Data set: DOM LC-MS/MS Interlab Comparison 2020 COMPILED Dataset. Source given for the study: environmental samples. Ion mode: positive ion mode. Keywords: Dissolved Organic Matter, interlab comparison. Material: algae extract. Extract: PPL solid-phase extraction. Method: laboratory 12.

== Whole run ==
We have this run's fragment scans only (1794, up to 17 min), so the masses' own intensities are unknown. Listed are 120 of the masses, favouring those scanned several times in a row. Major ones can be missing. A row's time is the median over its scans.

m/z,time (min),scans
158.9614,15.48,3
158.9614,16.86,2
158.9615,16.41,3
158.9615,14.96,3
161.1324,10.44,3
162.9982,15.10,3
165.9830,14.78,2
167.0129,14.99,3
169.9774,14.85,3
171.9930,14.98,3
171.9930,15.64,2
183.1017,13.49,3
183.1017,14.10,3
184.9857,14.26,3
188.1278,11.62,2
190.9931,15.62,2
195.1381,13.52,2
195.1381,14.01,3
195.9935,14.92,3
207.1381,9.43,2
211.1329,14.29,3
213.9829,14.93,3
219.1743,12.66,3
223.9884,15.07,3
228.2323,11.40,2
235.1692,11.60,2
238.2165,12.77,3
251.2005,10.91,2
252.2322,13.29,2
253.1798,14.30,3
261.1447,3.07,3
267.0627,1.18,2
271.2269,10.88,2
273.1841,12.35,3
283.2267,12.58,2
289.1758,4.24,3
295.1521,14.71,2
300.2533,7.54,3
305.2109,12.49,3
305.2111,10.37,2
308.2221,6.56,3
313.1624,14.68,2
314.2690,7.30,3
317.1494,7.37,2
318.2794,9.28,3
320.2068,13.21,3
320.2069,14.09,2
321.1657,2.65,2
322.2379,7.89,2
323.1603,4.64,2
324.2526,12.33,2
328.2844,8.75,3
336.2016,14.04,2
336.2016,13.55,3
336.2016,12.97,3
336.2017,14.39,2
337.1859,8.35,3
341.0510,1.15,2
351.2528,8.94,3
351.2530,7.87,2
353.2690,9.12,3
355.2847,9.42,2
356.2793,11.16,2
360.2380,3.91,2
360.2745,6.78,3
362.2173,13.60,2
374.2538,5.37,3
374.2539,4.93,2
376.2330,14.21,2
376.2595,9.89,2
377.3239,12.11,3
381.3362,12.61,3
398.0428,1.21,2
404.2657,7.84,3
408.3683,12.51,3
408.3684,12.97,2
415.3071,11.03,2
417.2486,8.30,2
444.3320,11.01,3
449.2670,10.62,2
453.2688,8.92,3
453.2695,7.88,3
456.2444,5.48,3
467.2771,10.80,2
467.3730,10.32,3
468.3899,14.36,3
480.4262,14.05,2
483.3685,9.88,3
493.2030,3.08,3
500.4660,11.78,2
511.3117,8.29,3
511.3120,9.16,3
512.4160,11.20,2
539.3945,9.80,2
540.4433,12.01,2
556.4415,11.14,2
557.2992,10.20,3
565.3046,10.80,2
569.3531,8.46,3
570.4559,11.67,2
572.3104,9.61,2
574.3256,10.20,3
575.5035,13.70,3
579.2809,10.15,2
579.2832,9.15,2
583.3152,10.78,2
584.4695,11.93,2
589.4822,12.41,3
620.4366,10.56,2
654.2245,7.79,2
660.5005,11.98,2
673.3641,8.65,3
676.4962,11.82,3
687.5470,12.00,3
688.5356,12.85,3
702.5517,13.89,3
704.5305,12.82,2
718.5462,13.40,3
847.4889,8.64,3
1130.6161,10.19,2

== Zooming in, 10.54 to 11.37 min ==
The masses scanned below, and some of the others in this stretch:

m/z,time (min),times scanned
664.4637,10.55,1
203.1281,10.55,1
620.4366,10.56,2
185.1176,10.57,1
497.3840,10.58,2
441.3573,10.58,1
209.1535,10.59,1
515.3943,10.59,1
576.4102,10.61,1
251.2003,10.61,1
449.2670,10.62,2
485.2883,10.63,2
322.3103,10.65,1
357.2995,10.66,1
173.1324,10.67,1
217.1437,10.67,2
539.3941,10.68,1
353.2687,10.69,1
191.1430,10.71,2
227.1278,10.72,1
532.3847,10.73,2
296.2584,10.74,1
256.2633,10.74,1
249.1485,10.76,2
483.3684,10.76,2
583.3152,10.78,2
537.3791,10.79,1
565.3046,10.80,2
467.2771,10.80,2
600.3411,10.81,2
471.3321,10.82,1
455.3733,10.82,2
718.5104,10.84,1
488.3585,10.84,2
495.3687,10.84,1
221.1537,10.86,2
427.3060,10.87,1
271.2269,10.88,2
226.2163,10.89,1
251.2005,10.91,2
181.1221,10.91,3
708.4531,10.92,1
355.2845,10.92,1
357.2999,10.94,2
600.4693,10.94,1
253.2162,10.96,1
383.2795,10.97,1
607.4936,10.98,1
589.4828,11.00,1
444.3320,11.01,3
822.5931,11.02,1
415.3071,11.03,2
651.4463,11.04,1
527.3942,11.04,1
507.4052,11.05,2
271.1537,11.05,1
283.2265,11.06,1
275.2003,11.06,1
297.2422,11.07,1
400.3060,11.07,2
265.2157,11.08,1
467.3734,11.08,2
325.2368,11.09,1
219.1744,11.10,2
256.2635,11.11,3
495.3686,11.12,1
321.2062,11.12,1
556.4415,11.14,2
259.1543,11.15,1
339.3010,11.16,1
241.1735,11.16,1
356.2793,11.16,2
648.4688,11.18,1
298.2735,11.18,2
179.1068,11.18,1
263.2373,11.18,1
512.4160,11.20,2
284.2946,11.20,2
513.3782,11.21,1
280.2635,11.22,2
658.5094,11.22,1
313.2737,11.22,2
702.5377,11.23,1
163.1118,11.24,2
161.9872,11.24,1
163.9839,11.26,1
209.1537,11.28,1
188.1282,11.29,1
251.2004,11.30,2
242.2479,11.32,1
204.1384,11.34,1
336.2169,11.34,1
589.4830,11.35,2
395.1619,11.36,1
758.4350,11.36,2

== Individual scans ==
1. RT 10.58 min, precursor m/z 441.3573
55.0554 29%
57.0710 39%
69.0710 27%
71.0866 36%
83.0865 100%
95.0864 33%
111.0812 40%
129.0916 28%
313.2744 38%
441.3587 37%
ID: Low-mass fragments fit 129.0916 C7H13O2+, 111.0812 C7H11O+, 95.0864 C7H11+, 83.0865 C6H11+, 71.0866 C5H11+, 69.0710 C5H9+.

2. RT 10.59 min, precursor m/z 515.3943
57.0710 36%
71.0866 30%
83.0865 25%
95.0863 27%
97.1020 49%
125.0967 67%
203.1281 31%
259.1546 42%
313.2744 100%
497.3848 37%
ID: Likely formula C29H54O7 ([M+H]+, ion C29H55O7+). (p = 0.99). Class: Glycerolipids.
Annotated peaks:
  m/z 57.0710 C4H9+
  m/z 71.0866 C5H11+
  m/z 83.0865 C6H11+
  m/z 95.0863 C7H11+
  m/z 97.1020 C7H13+
  m/z 259.1546 C13H23O5+
Chance of each structure for C29H54O7 [M+H]+:
  0.06 CCCCCCCCCCCCCCCC(=O)OCC(CO)OC(=O)CCCCCCCC(=O)OC (in silico)
  0.05 CCCCCCCCCCCCCCCC(=O)OC(CO)COC(=O)CCCCCCCC(=O)OC (in silico)
  0.89 something else

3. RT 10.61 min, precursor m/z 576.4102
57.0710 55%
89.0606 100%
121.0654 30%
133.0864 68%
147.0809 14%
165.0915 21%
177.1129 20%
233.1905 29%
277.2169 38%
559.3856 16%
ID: Tentatively Anapoe-X-114, CC(C)(C)CC(C)(C)c1ccc(OCCOCCOCCOCCOCCOCCOCCOCCO)cc1 (C30H54O9, [M+NH4]+). (p = 0.54).
Annotated peaks:
  m/z 57.0710 C4H9+
  m/z 89.0606 C4H9O2+
  m/z 121.0654 C8H9O+
  m/z 147.0809 C10H11O+
  m/z 165.0915 C10H13O2+
  m/z 177.1129 C8H17O4+
  m/z 559.3856 C30H55O9+ (loss of NH3)
Chance of each structure for C30H54O9 [M+NH4]+:
  0.54 Anapoe-X-114, CC(C)(C)CC(C)(C)c1ccc(OCCOCCOCCOCCOCCOCCOCCOCCO)cc1
  0.11 CCCCCCCCc1ccc(OCCOCCOCCOCCOCCOCCOCCOCCO)cc1
  0.35 something else

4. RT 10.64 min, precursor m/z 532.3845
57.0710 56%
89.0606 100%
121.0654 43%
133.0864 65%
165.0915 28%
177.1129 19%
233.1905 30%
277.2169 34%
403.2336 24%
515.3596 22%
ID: [M+NH4]+ of C28H50O8, probably CC(C)(C)CC(C)(C)c1ccc(OCCOCCOCCOCCOCCOCCOCCO)cc1. (p = 0.74). Class: Benzene and substituted derivatives.
Annotated peaks:
  m/z 57.0710 C4H9+ from *C(C)(C)C
  m/z 121.0654 C8H9O+
  m/z 165.0915 C10H13O2+
  m/z 277.2169 C18H29O2+ from *CCOCCOc1ccc(C(C)(C)CC(C)(C)C)cc1
  m/z 403.2336 C20H35O8+ from *c1ccc(OCCOCCOCCOCCOCCOCCOCCO)cc1
  m/z 515.3596 C28H51O8+ (loss of NH3)
Chance of each structure for C28H50O8 [M+NH4]+:
  0.74 CC(C)(C)CC(C)(C)c1ccc(OCCOCCOCCOCCOCCOCCOCCO)cc1
  0.26 something else

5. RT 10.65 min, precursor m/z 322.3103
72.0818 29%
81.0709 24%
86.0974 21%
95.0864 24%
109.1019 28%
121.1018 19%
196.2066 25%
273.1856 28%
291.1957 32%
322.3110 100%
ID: Composition C21H40NO+; not identified further. This ion alone may not settle the call. (p = 0.93).
Annotated peaks:
  m/z 72.0818 C4H10N+
  m/z 81.0709 C6H9+
  m/z 86.0974 C5H12N+
  m/z 95.0864 C7H11+
  m/z 109.1019 C8H13+
  m/z 196.2066 C13H26N+
  m/z 322.3110 C21H40NO+ precursor

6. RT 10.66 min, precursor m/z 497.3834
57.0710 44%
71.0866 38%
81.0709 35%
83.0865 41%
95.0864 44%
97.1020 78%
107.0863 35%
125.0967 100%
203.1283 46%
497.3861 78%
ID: Elutes with scan 2, and the two masses fit one molecule, C29H54O7, as [M+H]+ there and [M+H-H2O]+ here. So this ion is probably C29H53O6+.
Annotated peaks:
  m/z 57.0710 C4H9+
  m/z 71.0866 C5H11+
  m/z 81.0709 C6H9+
  m/z 83.0865 C6H11+
  m/z 95.0864 C7H11+
  m/z 97.1020 C7H13+
  m/z 107.0863 C8H11+
  m/z 203.1283 C10H19O4+
  m/z 497.3861 C29H53O6+ precursor

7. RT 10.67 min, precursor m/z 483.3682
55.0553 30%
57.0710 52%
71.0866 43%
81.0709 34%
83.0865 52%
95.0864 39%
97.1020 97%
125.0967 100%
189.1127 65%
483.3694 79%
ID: Best ion formula, uncertain: C28H51O6+. This ion alone may not settle the call. (p = 0.84).
Annotated peaks:
  m/z 55.0553 C4H7+
  m/z 57.0710 C4H9+
  m/z 71.0866 C5H11+
  m/z 81.0709 C6H9+
  m/z 83.0865 C6H11+
  m/z 95.0864 C7H11+
  m/z 97.1020 C7H13+
  m/z 189.1127 C9H17O4+
  m/z 483.3694 C28H51O6+ precursor

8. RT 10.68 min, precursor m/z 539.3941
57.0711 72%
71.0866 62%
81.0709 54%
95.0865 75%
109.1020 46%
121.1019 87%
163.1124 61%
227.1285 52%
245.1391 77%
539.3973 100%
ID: Best ion formula, uncertain: C31H55O7+. (p = 0.67).
Annotated peaks:
  m/z 57.0711 C4H9+
  m/z 71.0866 C5H11+
  m/z 81.0709 C6H9+
  m/z 95.0865 C7H11+
  m/z 109.1020 C8H13+
  m/z 163.1124 C11H15O+
  m/z 227.1285 C12H19O4+
  m/z 245.1391 C12H21O5+
  m/z 539.3973 C31H55O7+ precursor

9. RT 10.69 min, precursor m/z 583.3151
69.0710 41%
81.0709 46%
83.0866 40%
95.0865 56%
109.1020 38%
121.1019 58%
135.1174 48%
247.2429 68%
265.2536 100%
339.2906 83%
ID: A weak lead: SQMG 18:1, C27H50O11S, [M+H]+. (p = 0.56).
Annotated peaks:
  m/z 69.0710 C5H9+
  m/z 81.0709 C6H9+
  m/z 83.0866 C6H11+
  m/z 95.0865 C7H11+
  m/z 109.1020 C8H13+
  m/z 247.2429 C18H31+
  m/z 265.2536 C18H33O+
  m/z 339.2906 C21H39O3+

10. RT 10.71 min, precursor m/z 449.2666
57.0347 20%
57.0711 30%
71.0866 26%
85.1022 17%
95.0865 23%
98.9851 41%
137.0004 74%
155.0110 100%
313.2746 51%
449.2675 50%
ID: Formula candidates: C22H42O7P+, score 0.28. Low-mass fragments fit 95.0865 C7H11+, 85.1022 C6H13+, 71.0866 C5H11+.

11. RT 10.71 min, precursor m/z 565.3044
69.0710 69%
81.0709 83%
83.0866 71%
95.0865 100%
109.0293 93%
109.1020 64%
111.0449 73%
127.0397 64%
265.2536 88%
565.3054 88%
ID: Best ion formula, uncertain: C27H49O10S+. This ion alone may not settle the call. (p = 0.90).
Annotated peaks:
  m/z 69.0710 C5H9+
  m/z 81.0709 C6H9+
  m/z 83.0866 C6H11+
  m/z 95.0865 C7H11+
  m/z 109.0293 C6H5O2+
  m/z 109.1020 C8H13+
  m/z 111.0449 C6H7O2+
  m/z 127.0397 C6H7O3+
  m/z 265.2536 C18H33O+
  m/z 565.3054 C27H49O10S+ precursor

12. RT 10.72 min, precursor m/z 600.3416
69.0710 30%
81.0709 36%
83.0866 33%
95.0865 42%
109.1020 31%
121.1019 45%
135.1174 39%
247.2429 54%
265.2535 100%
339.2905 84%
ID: Elutes with scan 9, and the two masses fit one molecule, C27H50O11S, as [M+H]+ there and [M+NH4]+ here. A weak lead: SQMG 18:1, C27H50O11S, [M+NH4]+. (p = 0.57).
Annotated peaks:
  m/z 69.0710 C5H9+
  m/z 81.0709 C6H9+
  m/z 83.0866 C6H11+
  m/z 95.0865 C7H11+
  m/z 109.1020 C8H13+
  m/z 247.2429 C18H31+
  m/z 265.2535 C18H33O+
  m/z 339.2905 C21H39O3+

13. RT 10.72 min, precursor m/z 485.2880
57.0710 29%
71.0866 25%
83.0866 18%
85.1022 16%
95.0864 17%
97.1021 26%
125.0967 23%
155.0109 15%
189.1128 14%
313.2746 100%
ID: Likely the lipid LPG 16:0 (C22H45O9P, [M+H]+). (p = 0.72).
Annotated peaks:
  m/z 57.0710 C4H9+
  m/z 71.0866 C5H11+
  m/z 83.0866 C6H11+
  m/z 85.1022 C6H13+
  m/z 95.0864 C7H11+
  m/z 97.1021 C7H13+
  m/z 155.0109 C3H8O5P+
  m/z 189.1128 C9H17O4+
  m/z 313.2746 C19H37O3+

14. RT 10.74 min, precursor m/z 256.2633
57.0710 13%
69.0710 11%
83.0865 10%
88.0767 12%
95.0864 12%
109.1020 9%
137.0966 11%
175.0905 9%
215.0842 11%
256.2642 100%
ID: Likely formula C16H33NO ([M+H]+, ion C16H34NO+). (p = 0.94).
Annotated peaks:
  m/z 57.0710 C4H9+
  m/z 69.0710 C5H9+
  m/z 83.0865 C6H11+
  m/z 88.0767 C4H10NO+
  m/z 95.0864 C7H11+
  m/z 109.1020 C8H13+
  m/z 256.2642 C16H34NO+ precursor

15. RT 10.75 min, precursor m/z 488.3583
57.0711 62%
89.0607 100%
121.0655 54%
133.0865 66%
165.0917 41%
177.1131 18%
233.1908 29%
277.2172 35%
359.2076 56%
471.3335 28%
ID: [M+NH4]+ of C26H46O7, probably CC(C)(C)CC(C)(C)c1ccc(OCCOCCOCCOCCOCCOCCO)cc1. (p = 0.78). Class: Benzene and substituted derivatives.
Annotated peaks:
  m/z 57.0711 C4H9+ from *C(C)(C)C
  m/z 121.0655 C8H9O+
  m/z 165.0917 C10H13O2+
  m/z 233.1908 C16H25O+ from *CCOc1ccc(C(C)(C)CC(C)(C)C)cc1
  m/z 359.2076 C18H31O7+ from *c1ccc(OCCOCCOCCOCCOCCOCCO)cc1
  m/z 471.3335 C26H47O7+ (loss of NH3)
Chance of each structure for C26H46O7 [M+NH4]+:
  0.78 CC(C)(C)CC(C)(C)c1ccc(OCCOCCOCCOCCOCCOCCO)cc1
  0.22 something else

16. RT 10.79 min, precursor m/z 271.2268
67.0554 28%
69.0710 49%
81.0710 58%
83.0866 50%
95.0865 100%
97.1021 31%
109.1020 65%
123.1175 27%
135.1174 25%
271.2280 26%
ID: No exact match. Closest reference: FA 16:1 ([M+H-H2O]+ 237.2213), shifted by +34.0055 (+H2O2). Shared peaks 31, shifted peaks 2. Ion formula C16H31O3+. Suggests two hydroxyls across a double bond. The link is tentative.
Annotated peaks:
  m/z 67.0554 C5H7+
  m/z 69.0710 C5H9+
  m/z 81.0710 C6H9+
  m/z 83.0866 C6H11+
  m/z 95.0865 C7H11+
  m/z 97.1021 C7H13+
  m/z 109.1020 C8H13+
  m/z 271.2280 C16H31O3+ precursor

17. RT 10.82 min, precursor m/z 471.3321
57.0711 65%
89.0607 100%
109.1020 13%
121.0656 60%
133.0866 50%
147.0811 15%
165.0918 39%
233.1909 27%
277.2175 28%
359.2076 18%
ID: Elutes with scan 15, and the two masses fit one molecule, C26H46O7, as [M+NH4]+ there and [M+H]+ here. The ion is then C26H47O7+.
Annotated peaks:
  m/z 57.0711 C4H9+
  m/z 109.1020 C8H13+
  m/z 121.0656 C8H9O+
  m/z 147.0811 C10H11O+
  m/z 165.0918 C10H13O2+
  m/z 233.1909 C16H25O+
  m/z 277.2175 C18H29O2+
  m/z 359.2076 C18H31O7+
Chance of each structure for C26H46O7 [M+H]+:
  0.47 CC(C)(C)CC(C)(C)c1ccc(OCCOCCOCCOCCOCCOCCO)cc1
  0.04 CCCCCCCCc1ccc(OCCOCCOCCOCCOCCOCCO)cc1
  0.49 something else

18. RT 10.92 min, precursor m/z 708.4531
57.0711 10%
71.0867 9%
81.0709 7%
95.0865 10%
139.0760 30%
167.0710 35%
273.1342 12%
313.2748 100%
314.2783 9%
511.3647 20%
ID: Likely formula C35H62O13 ([M+NH4]+, ion C35H66NO13+). (p = 0.96).
Annotated peaks:
  m/z 57.0711 C4H9+
  m/z 71.0867 C5H11+
  m/z 81.0709 C6H9+
  m/z 95.0865 C7H11+
  m/z 139.0760 C8H11O2+
  m/z 167.0710 C9H11O3+
  m/z 273.1342 C13H21O6+
  m/z 313.2748 C19H37O3+
  m/z 511.3647 C29H51O7+

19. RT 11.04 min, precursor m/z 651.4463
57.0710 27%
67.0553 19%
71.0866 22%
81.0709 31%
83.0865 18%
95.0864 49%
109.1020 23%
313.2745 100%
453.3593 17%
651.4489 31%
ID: Formula candidates: C37H63O9+, score 0.77. Top candidate: [M+H]+ of C37H62O9. Assuming C37H63O9+: fragments: 453.3593 C27H49O5+, 313.2745 C19H37O3+, 109.1020 C8H13+, 95.0864 C7H11+, 83.0865 C6H11+, 81.0709 C6H9+, 71.0866 C5H11+, 67.0553 C5H7+, 57.0710 C4H9+.

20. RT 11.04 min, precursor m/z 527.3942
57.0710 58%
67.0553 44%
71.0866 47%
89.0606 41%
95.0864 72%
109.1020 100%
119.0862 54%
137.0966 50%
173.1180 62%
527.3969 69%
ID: Best ion formula, uncertain: C30H55O7+. This ion alone may not settle the call. (p = 0.86).
Annotated peaks:
  m/z 57.0710 C4H9+
  m/z 67.0553 C5H7+
  m/z 71.0866 C5H11+
  m/z 95.0864 C7H11+
  m/z 109.1020 C8H13+
  m/z 119.0862 C9H11+
  m/z 173.1180 C9H17O3+
  m/z 527.3969 C30H55O7+ precursor

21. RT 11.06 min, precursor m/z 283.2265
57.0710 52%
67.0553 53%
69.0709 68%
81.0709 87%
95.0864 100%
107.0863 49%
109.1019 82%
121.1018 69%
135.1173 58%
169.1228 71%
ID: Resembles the [M+H-H2O]+ spectrum of FA 16:1 (m/z 237.2213); the precursor differs by +CH2O2. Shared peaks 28, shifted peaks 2. That gives C17H31O3+. Treat the relationship as a lead only.
Annotated peaks:
  m/z 57.0710 C4H9+
  m/z 67.0553 C5H7+
  m/z 69.0709 C5H9+
  m/z 81.0709 C6H9+
  m/z 95.0864 C7H11+
  m/z 107.0863 C8H11+
  m/z 109.1019 C8H13+
  m/z 169.1228 C10H17O2+

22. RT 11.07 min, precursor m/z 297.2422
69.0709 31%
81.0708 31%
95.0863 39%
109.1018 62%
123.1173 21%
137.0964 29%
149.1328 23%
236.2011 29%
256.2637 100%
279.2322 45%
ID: Composition C18H33O3+; not identified further. (p = 1.00).
Annotated peaks:
  m/z 69.0709 C5H9+
  m/z 81.0708 C6H9+
  m/z 95.0863 C7H11+
  m/z 109.1018 C8H13+
  m/z 149.1328 C11H17+

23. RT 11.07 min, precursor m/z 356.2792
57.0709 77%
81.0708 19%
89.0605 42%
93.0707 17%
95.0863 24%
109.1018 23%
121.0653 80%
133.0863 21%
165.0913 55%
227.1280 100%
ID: Likely formula C20H34O4 ([M+NH4]+, ion C20H38NO4+). (p = 0.97).
Annotated peaks:
  m/z 57.0709 C4H9+
  m/z 81.0708 C6H9+
  m/z 93.0707 C7H9+
  m/z 95.0863 C7H11+
  m/z 109.1018 C8H13+
  m/z 121.0653 C8H9O+
  m/z 165.0913 C10H13O2+
Chance of each structure for C20H34O4 [M+NH4]+:
  0.44 CC(C)(C)CC(C)(C)c1ccc(OCCOCCOCCO)cc1
  0.06 2-[2-[2-(2,6-ditert-butylphenoxy)ethoxy]ethoxy]ethanol, CC(C)(C)c1cccc(C(C)(C)C)c1OCCOCCOCCO
  0.50 something else

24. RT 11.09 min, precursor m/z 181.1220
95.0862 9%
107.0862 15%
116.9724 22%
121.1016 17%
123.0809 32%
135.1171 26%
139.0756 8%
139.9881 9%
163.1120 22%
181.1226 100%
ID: [M+H]+ of C11H16O2; probably Dihydroactinidiolide, CC1(C)CCCC2(C)OC(=O)C=C12 or a near isomer. (p = 0.72). Class: Benzofurans.
Annotated peaks:
  m/z 95.0862 C7H11+ (loss of C4H6O2)
  m/z 107.0862 C8H11+ (loss of C3H6O2)
  m/z 139.0756 C8H11O2+ (loss of C3H6)
  m/z 163.1120 C11H15O+ (loss of H2O)
  m/z 181.1226 C11H17O2+ precursor
Chance of each structure for C11H16O2 [M+H]+:
  0.40 Dihydroactinidiolide, CC1(C)CCCC2(C)OC(=O)C=C12
  0.60 something else

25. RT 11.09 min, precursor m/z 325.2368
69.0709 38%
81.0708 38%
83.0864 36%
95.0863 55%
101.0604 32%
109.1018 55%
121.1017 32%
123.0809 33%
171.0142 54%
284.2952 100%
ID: Best ion formula, uncertain: C19H33O4+. (p = 0.63).
Annotated peaks:
  m/z 69.0709 C5H9+
  m/z 81.0708 C6H9+
  m/z 83.0864 C6H11+
  m/z 95.0863 C7H11+
  m/z 101.0604 C5H9O2+
  m/z 109.1018 C8H13+

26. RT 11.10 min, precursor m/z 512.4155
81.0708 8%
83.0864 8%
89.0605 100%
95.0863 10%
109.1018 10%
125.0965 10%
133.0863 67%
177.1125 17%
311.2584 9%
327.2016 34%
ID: Likely formula C26H54O8 ([M+NH4]+, ion C26H58NO8+). (p = 0.89). Class: Organooxygen compounds.
Annotated peaks:
  m/z 81.0708 C6H9+
  m/z 83.0864 C6H11+
  m/z 89.0605 C4H9O2+
  m/z 95.0863 C7H11+
  m/z 109.1018 C8H13+
  m/z 177.1125 C8H17O4+

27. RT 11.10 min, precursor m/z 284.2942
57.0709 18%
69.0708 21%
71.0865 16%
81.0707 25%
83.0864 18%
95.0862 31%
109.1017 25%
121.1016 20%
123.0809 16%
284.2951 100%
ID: Composition C18H38NO+; not identified further. (p = 0.93).
Annotated peaks:
  m/z 57.0709 C4H9+
  m/z 69.0708 C5H9+
  m/z 71.0865 C5H11+
  m/z 81.0707 C6H9+
  m/z 83.0864 C6H11+
  m/z 95.0862 C7H11+
  m/z 109.1017 C8H13+
  m/z 284.2951 C18H38NO+ precursor

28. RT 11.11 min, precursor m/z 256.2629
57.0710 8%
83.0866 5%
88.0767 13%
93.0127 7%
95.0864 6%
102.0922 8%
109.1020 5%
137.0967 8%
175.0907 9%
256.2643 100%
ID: Likely formula C16H33NO ([M+H]+, ion C16H34NO+). (p = 0.85).
Annotated peaks:
  m/z 57.0710 C4H9+
  m/z 83.0866 C6H11+
  m/z 88.0767 C4H10NO+
  m/z 95.0864 C7H11+
  m/z 102.0922 C5H12NO+
  m/z 109.1020 C8H13+
  m/z 256.2643 C16H34NO+ precursor
Chance of each structure for C16H33NO [M+H]+:
  0.46 Palmitamide, CCCCCCCCCCCCCCCC(N)=O
  0.54 something else

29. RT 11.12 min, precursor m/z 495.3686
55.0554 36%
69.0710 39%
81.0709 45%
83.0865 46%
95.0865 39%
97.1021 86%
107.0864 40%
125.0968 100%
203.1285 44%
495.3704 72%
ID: Best ion formula, uncertain: C29H51O6+. (p = 0.62).
Annotated peaks:
  m/z 55.0554 C4H7+
  m/z 69.0710 C5H9+
  m/z 81.0709 C6H9+
  m/z 83.0865 C6H11+
  m/z 95.0865 C7H11+
  m/z 97.1021 C7H13+
  m/z 107.0864 C8H11+
  m/z 203.1285 C10H19O4+
  m/z 495.3704 C29H51O6+ precursor

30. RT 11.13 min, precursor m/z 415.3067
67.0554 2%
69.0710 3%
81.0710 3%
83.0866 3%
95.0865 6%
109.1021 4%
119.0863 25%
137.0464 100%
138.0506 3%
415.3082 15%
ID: Formula candidates: C24H39N4O2+, score 0.29. Low-mass fragments fit 137.0464 C5H5N4O+, 119.0863 C9H11+, 95.0865 C7H11+.

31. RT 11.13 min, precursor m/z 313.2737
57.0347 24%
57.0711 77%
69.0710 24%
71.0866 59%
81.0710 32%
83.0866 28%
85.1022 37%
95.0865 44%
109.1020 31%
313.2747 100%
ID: Likely the lipid MG 16:0 (C19H38O4, [M+H-H2O]+). (p = 0.82).
Annotated peaks:
  m/z 57.0347 C3H5O+
  m/z 57.0711 C4H9+
  m/z 69.0710 C5H9+
  m/z 71.0866 C5H11+
  m/z 81.0710 C6H9+
  m/z 83.0866 C6H11+
  m/z 85.1022 C6H13+
  m/z 95.0865 C7H11+
  m/z 109.1020 C8H13+
  m/z 313.2747 C19H37O3+ precursor

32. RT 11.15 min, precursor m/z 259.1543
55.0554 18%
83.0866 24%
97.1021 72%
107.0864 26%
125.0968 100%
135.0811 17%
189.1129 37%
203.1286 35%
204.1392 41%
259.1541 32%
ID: Likely formula C13H22O5 ([M+H]+, ion C13H23O5+). (p = 0.85).
Annotated peaks:
  m/z 55.0554 C4H7+
  m/z 83.0866 C6H11+
  m/z 97.1021 C7H13+
  m/z 107.0864 C8H11+
  m/z 135.0811 C9H11O+
  m/z 189.1129 C9H17O4+ (loss of C4H6O)
  m/z 203.1286 C10H19O4+ (loss of C3H4O)
  m/z 259.1541 C13H23O5+ precursor
Chance of each structure for C13H22O5 [M+H]+:
  0.05 COC(=O)CCCCCCCC(=O)OCC1CO1 (in silico)
  0.04 9-[(3-methyloxiran-2-yl)methoxy]-9-oxononanoic acid, CC1OC1COC(=O)CCCCCCCC(=O)O
  0.03 10-(oxiran-2-ylmethoxy)-10-oxodecanoic acid, O=C(O)CCCCCCCCC(=O)OCC1CO1
  0.88 something else

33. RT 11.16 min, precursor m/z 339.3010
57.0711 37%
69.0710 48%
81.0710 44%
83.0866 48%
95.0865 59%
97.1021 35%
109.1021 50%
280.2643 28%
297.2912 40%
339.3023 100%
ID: Composition C20H39N2O2+; not identified further. This ion alone may not settle the call. (p = 0.93).
Annotated peaks:
  m/z 57.0711 C4H9+
  m/z 69.0710 C5H9+
  m/z 81.0710 C6H9+
  m/z 83.0866 C6H11+
  m/z 95.0865 C7H11+
  m/z 97.1021 C7H13+
  m/z 109.1021 C8H13+
  m/z 280.2643 C18H34NO+ (loss of C2H5NO)
  m/z 297.2912 C18H37N2O+ (loss of C2H2O)
  m/z 339.3023 C20H39N2O2+ precursor

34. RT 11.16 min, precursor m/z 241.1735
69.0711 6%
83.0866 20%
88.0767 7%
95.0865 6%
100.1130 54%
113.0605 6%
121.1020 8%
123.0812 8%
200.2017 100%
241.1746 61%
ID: Best ion formula, uncertain: C13H25N2S+.

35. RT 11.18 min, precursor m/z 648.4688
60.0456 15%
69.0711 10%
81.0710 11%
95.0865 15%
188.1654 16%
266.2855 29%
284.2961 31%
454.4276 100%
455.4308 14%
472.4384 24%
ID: Formula candidates: C34H66NO10+, score 0.53. Assuming C34H66NO10+: fragment formulas: 472.4384 C28H58NO4+, 454.4276 C28H56NO3+, 284.2961 C18H38NO+, 266.2855 C18H36N+, 188.1654 C10H22NO2+, 95.0865 C7H11+, 81.0710 C6H9+, 69.0711 C5H9+. Mass differences fit C6H8O6 to 472.4384.

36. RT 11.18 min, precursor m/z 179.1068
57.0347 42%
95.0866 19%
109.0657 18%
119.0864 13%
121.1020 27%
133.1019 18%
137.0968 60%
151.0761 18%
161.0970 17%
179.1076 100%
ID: Likely formula C11H14O2 ([M+H]+, ion C11H15O2+). (p = 0.82).
Annotated peaks:
  m/z 57.0347 C3H5O+
  m/z 95.0866 C7H11+ (loss of C4H4O2)
  m/z 109.0657 C7H9O+ (loss of C4H6O)
  m/z 119.0864 C9H11+ (loss of C2H4O2)
  m/z 151.0761 C9H11O2+ (loss of C2H4)
  m/z 161.0970 C11H13O+ (loss of H2O)
  m/z 179.1076 C11H15O2+ precursor
Chance of each structure for C11H14O2 [M+H]+:
  0.06 CCC(=O)C=CC=CC=CC(C)=O (in silico)
  0.05 1-phenylethyl propionate, CCC(=O)OC(C)c1ccccc1
  0.89 something else

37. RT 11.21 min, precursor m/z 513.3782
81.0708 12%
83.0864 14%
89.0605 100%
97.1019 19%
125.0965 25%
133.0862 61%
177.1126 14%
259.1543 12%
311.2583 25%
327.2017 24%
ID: Likely formula C29H52O7 ([M+H]+, ion C29H53O7+). (p = 0.89). Class: Glycerolipids.
Annotated peaks:
  m/z 81.0708 C6H9+
  m/z 83.0864 C6H11+
  m/z 97.1019 C7H13+

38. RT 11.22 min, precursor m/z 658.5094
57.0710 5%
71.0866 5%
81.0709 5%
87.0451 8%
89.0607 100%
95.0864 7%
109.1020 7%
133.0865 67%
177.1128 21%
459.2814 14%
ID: Likely formula C33H68O11 ([M+NH4]+, ion C33H72NO11+). (p = 0.75). Class: Organooxygen compounds.
Annotated peaks:
  m/z 57.0710 C4H9+
  m/z 71.0866 C5H11+
  m/z 81.0709 C6H9+
  m/z 87.0451 C4H7O2+
  m/z 89.0607 C4H9O2+
  m/z 95.0864 C7H11+
  m/z 109.1020 C8H13+
  m/z 177.1128 C8H17O4+
  m/z 459.2814 C20H43O11+
Chance of each structure for C33H68O11 [M+NH4]+:
  0.22 C13-Alcohol-10-ethoxylate, CCCCCCCCCCCCCOCCOCCOCCOCCOCCOCCOCCOCCOCCOCCO
  0.20 CCCCCCCCCCCC(C)OCCOCCOCCOCCOCCOCCOCCOCCOCCOCCO
  0.05 CC(C)CCCCCCCCCCOCCOCCOCCOCCOCCOCCOCCOCCOCCOCCO
  0.53 something else

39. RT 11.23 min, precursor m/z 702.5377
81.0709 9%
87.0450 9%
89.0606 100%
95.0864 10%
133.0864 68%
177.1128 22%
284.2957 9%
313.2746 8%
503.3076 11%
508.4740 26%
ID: Best ion formula, uncertain: C35H76NO12+. This scan alone may not settle the call. (p = 0.73).
Annotated peaks:
  m/z 81.0709 C6H9+
  m/z 87.0450 C4H7O2+
  m/z 89.0606 C4H9O2+
  m/z 95.0864 C7H11+
  m/z 177.1128 C8H17O4+
  m/z 284.2957 C18H38NO+
  m/z 313.2746 C19H37O3+
  m/z 503.3076 C22H47O12+
  m/z 508.4740 C32H62NO3+

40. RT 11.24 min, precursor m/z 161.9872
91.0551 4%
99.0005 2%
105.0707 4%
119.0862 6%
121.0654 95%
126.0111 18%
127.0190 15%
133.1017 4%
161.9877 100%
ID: Likely formula C6H5Cl2N ([M+H]+, ion C6H6Cl2N+).

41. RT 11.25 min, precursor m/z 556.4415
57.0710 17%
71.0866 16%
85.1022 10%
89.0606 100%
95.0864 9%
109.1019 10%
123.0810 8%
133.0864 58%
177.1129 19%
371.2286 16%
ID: [M+NH4]+ of C28H58O9; a weak lead is Octaethylene glycol monododecyl ether, CCCCCCCCCCCCOCCOCCOCCOCCOCCOCCOCCOCCO or something close to it. (p = 0.67). Class: Organooxygen compounds.
Annotated peaks:
  m/z 57.0710 C4H9+
  m/z 71.0866 C5H11+
  m/z 85.1022 C6H13+
  m/z 89.0606 C4H9O2+
  m/z 95.0864 C7H11+
  m/z 109.1019 C8H13+
  m/z 177.1129 C8H17O4+
  m/z 371.2286 C16H35O9+

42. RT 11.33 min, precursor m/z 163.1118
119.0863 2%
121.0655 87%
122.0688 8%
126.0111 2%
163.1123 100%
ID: Composition C11H15O+; not identified further. (p = 1.00).
Annotated peaks:
  m/z 121.0655 C8H9O+ (loss of C3H6)
  m/z 163.1123 C11H15O+ precursor

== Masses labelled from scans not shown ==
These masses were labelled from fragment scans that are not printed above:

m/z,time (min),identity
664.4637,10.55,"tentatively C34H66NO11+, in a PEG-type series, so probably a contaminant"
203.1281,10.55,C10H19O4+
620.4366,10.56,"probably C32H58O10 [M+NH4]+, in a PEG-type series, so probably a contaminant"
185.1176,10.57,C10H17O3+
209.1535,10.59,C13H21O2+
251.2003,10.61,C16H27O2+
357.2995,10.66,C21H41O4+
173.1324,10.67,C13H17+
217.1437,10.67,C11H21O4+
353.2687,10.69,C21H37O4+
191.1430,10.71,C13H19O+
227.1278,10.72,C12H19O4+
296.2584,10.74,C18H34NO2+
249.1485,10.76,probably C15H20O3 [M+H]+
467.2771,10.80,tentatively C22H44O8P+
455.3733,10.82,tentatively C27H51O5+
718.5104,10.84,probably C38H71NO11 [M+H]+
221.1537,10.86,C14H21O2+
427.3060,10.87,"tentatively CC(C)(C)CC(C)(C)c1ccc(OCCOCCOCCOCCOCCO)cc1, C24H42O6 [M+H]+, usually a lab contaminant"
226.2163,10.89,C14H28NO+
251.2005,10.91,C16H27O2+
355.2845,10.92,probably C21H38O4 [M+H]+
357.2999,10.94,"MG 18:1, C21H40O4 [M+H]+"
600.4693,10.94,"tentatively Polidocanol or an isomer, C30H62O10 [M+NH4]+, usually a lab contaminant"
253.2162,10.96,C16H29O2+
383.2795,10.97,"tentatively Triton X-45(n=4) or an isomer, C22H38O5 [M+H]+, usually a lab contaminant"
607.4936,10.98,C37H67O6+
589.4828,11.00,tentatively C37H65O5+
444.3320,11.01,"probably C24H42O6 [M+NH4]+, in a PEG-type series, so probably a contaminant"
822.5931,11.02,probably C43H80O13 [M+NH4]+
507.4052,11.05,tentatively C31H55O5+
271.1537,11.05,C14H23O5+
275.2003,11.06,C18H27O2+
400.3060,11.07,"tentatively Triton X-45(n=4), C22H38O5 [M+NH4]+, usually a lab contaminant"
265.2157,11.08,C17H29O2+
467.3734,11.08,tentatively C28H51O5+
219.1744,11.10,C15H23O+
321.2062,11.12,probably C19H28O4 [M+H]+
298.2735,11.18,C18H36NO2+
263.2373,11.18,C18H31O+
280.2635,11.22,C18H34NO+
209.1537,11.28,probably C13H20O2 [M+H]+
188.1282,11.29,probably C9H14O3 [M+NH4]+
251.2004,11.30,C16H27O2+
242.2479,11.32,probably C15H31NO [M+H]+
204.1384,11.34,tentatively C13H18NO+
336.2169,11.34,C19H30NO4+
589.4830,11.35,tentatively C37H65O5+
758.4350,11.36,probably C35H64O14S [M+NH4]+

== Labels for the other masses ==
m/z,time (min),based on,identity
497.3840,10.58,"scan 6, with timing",probably [M+H-H2O]+ of the molecule that gives 515.3943 (C29H54O7)
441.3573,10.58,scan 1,unknown
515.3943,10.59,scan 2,probably C29H54O7 [M+H]+
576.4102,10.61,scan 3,"tentatively Anapoe-X-114, C30H54O9 [M+NH4]+, usually a lab contaminant"
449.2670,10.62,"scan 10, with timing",probably [M+H-2H2O]+ of the molecule that gives 485.2883 (likely LPG 16:0)
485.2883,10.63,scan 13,"likely LPG 16:0, C22H45O9P [M+H]+"
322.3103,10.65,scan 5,probably C21H40NO+
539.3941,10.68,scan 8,tentatively C31H55O7+
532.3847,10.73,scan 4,"likely CC(C)(C)CC(C)(C)c1ccc(OCCOCCOCCOCCOCCOCCOCCO)cc1, C28H50O8 [M+NH4]+, usually a lab contaminant"
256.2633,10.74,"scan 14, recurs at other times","probably C16H33NO [M+H]+ (perhaps background, or a peak's tail)"
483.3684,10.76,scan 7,tentatively C28H51O6+
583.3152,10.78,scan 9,"tentatively SQMG 18:1, C27H50O11S [M+H]+"
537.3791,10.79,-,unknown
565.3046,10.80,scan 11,tentatively C27H49O10S+
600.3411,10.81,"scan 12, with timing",probably [M+NH4]+ of the molecule that gives 583.3152 (tentatively SQMG 18:1)
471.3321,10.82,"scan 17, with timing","probably [M+H]+ of the molecule that gives 488.3585 (C26H46O7), usually a lab contaminant"
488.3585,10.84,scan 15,"likely CC(C)(C)CC(C)(C)c1ccc(OCCOCCOCCOCCOCCOCCO)cc1, C26H46O7 [M+NH4]+, usually a lab contaminant"
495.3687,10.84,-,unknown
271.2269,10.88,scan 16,C16H31O3+
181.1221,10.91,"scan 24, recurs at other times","likely Dihydroactinidiolide or an isomer, C11H16O2 [M+H]+ (perhaps background, or a peak's tail)"
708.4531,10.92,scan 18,probably C35H62O13 [M+NH4]+
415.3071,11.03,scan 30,unknown
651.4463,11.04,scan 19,unknown
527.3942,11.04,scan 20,tentatively C30H55O7+
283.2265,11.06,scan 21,C17H31O3+
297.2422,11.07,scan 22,C18H33O3+
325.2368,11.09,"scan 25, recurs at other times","tentatively C19H33O4+ (perhaps background, or a peak's tail)"
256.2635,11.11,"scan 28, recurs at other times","probably C16H33NO [M+H]+ (perhaps background, or a peak's tail)"
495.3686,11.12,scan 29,tentatively C29H51O6+
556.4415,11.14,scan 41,"tentatively Octaethylene glycol monododecyl ether or an isomer, C28H58O9 [M+NH4]+, usually a lab contaminant"
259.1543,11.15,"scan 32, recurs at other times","probably C13H22O5 [M+H]+ (perhaps background, or a peak's tail)"
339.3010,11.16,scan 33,probably C20H39N2O2+
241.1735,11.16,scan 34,tentatively C13H25N2S+
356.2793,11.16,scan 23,"probably C20H34O4 [M+NH4]+, in a PEG-type series, so probably a contaminant"
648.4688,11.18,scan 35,unknown
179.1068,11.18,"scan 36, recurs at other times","probably C11H14O2 [M+H]+ (perhaps background, or a peak's tail)"
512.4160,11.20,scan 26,probably C26H54O8 [M+NH4]+
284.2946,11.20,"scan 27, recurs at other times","C18H38NO+ (perhaps background, or a peak's tail)"
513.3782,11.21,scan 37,probably C29H52O7 [M+H]+
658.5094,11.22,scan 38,probably C33H68O11 [M+NH4]+
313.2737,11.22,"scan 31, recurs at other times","likely MG 16:0, C19H38O4 [M+H-H2O]+ (perhaps background, or a peak's tail)"
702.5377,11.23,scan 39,tentatively C35H76NO12+
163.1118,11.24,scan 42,C11H15O+
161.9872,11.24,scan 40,probably C6H5Cl2N [M+H]+
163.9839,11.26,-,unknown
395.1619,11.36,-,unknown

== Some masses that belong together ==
- At 10.59 min, 2 masses probably come from one molecule, C29H54O7: 515.3943 [M+H]+ and 497.3840 [M+H-H2O]+.
- At 10.63 min, 2 masses probably come from one molecule, likely LPG 16:0 (C22H45O9P): 485.2883 [M+H]+ and 449.2670 [M+H-2H2O]+.
- At 10.78 min, 2 masses probably come from one molecule, tentatively SQMG 18:1 (C27H50O11S): 583.3152 [M+H]+ and 600.3411 [M+NH4]+.
- At 10.84 min, 2 masses probably come from one molecule, likely CC(C)(C)CC(C)(C)c1ccc(OCCOCCOCCOCCOCCOCCO)cc1 (C26H46O7), usually a lab contaminant: 488.3585 [M+NH4]+ and 471.3321 [M+H]+.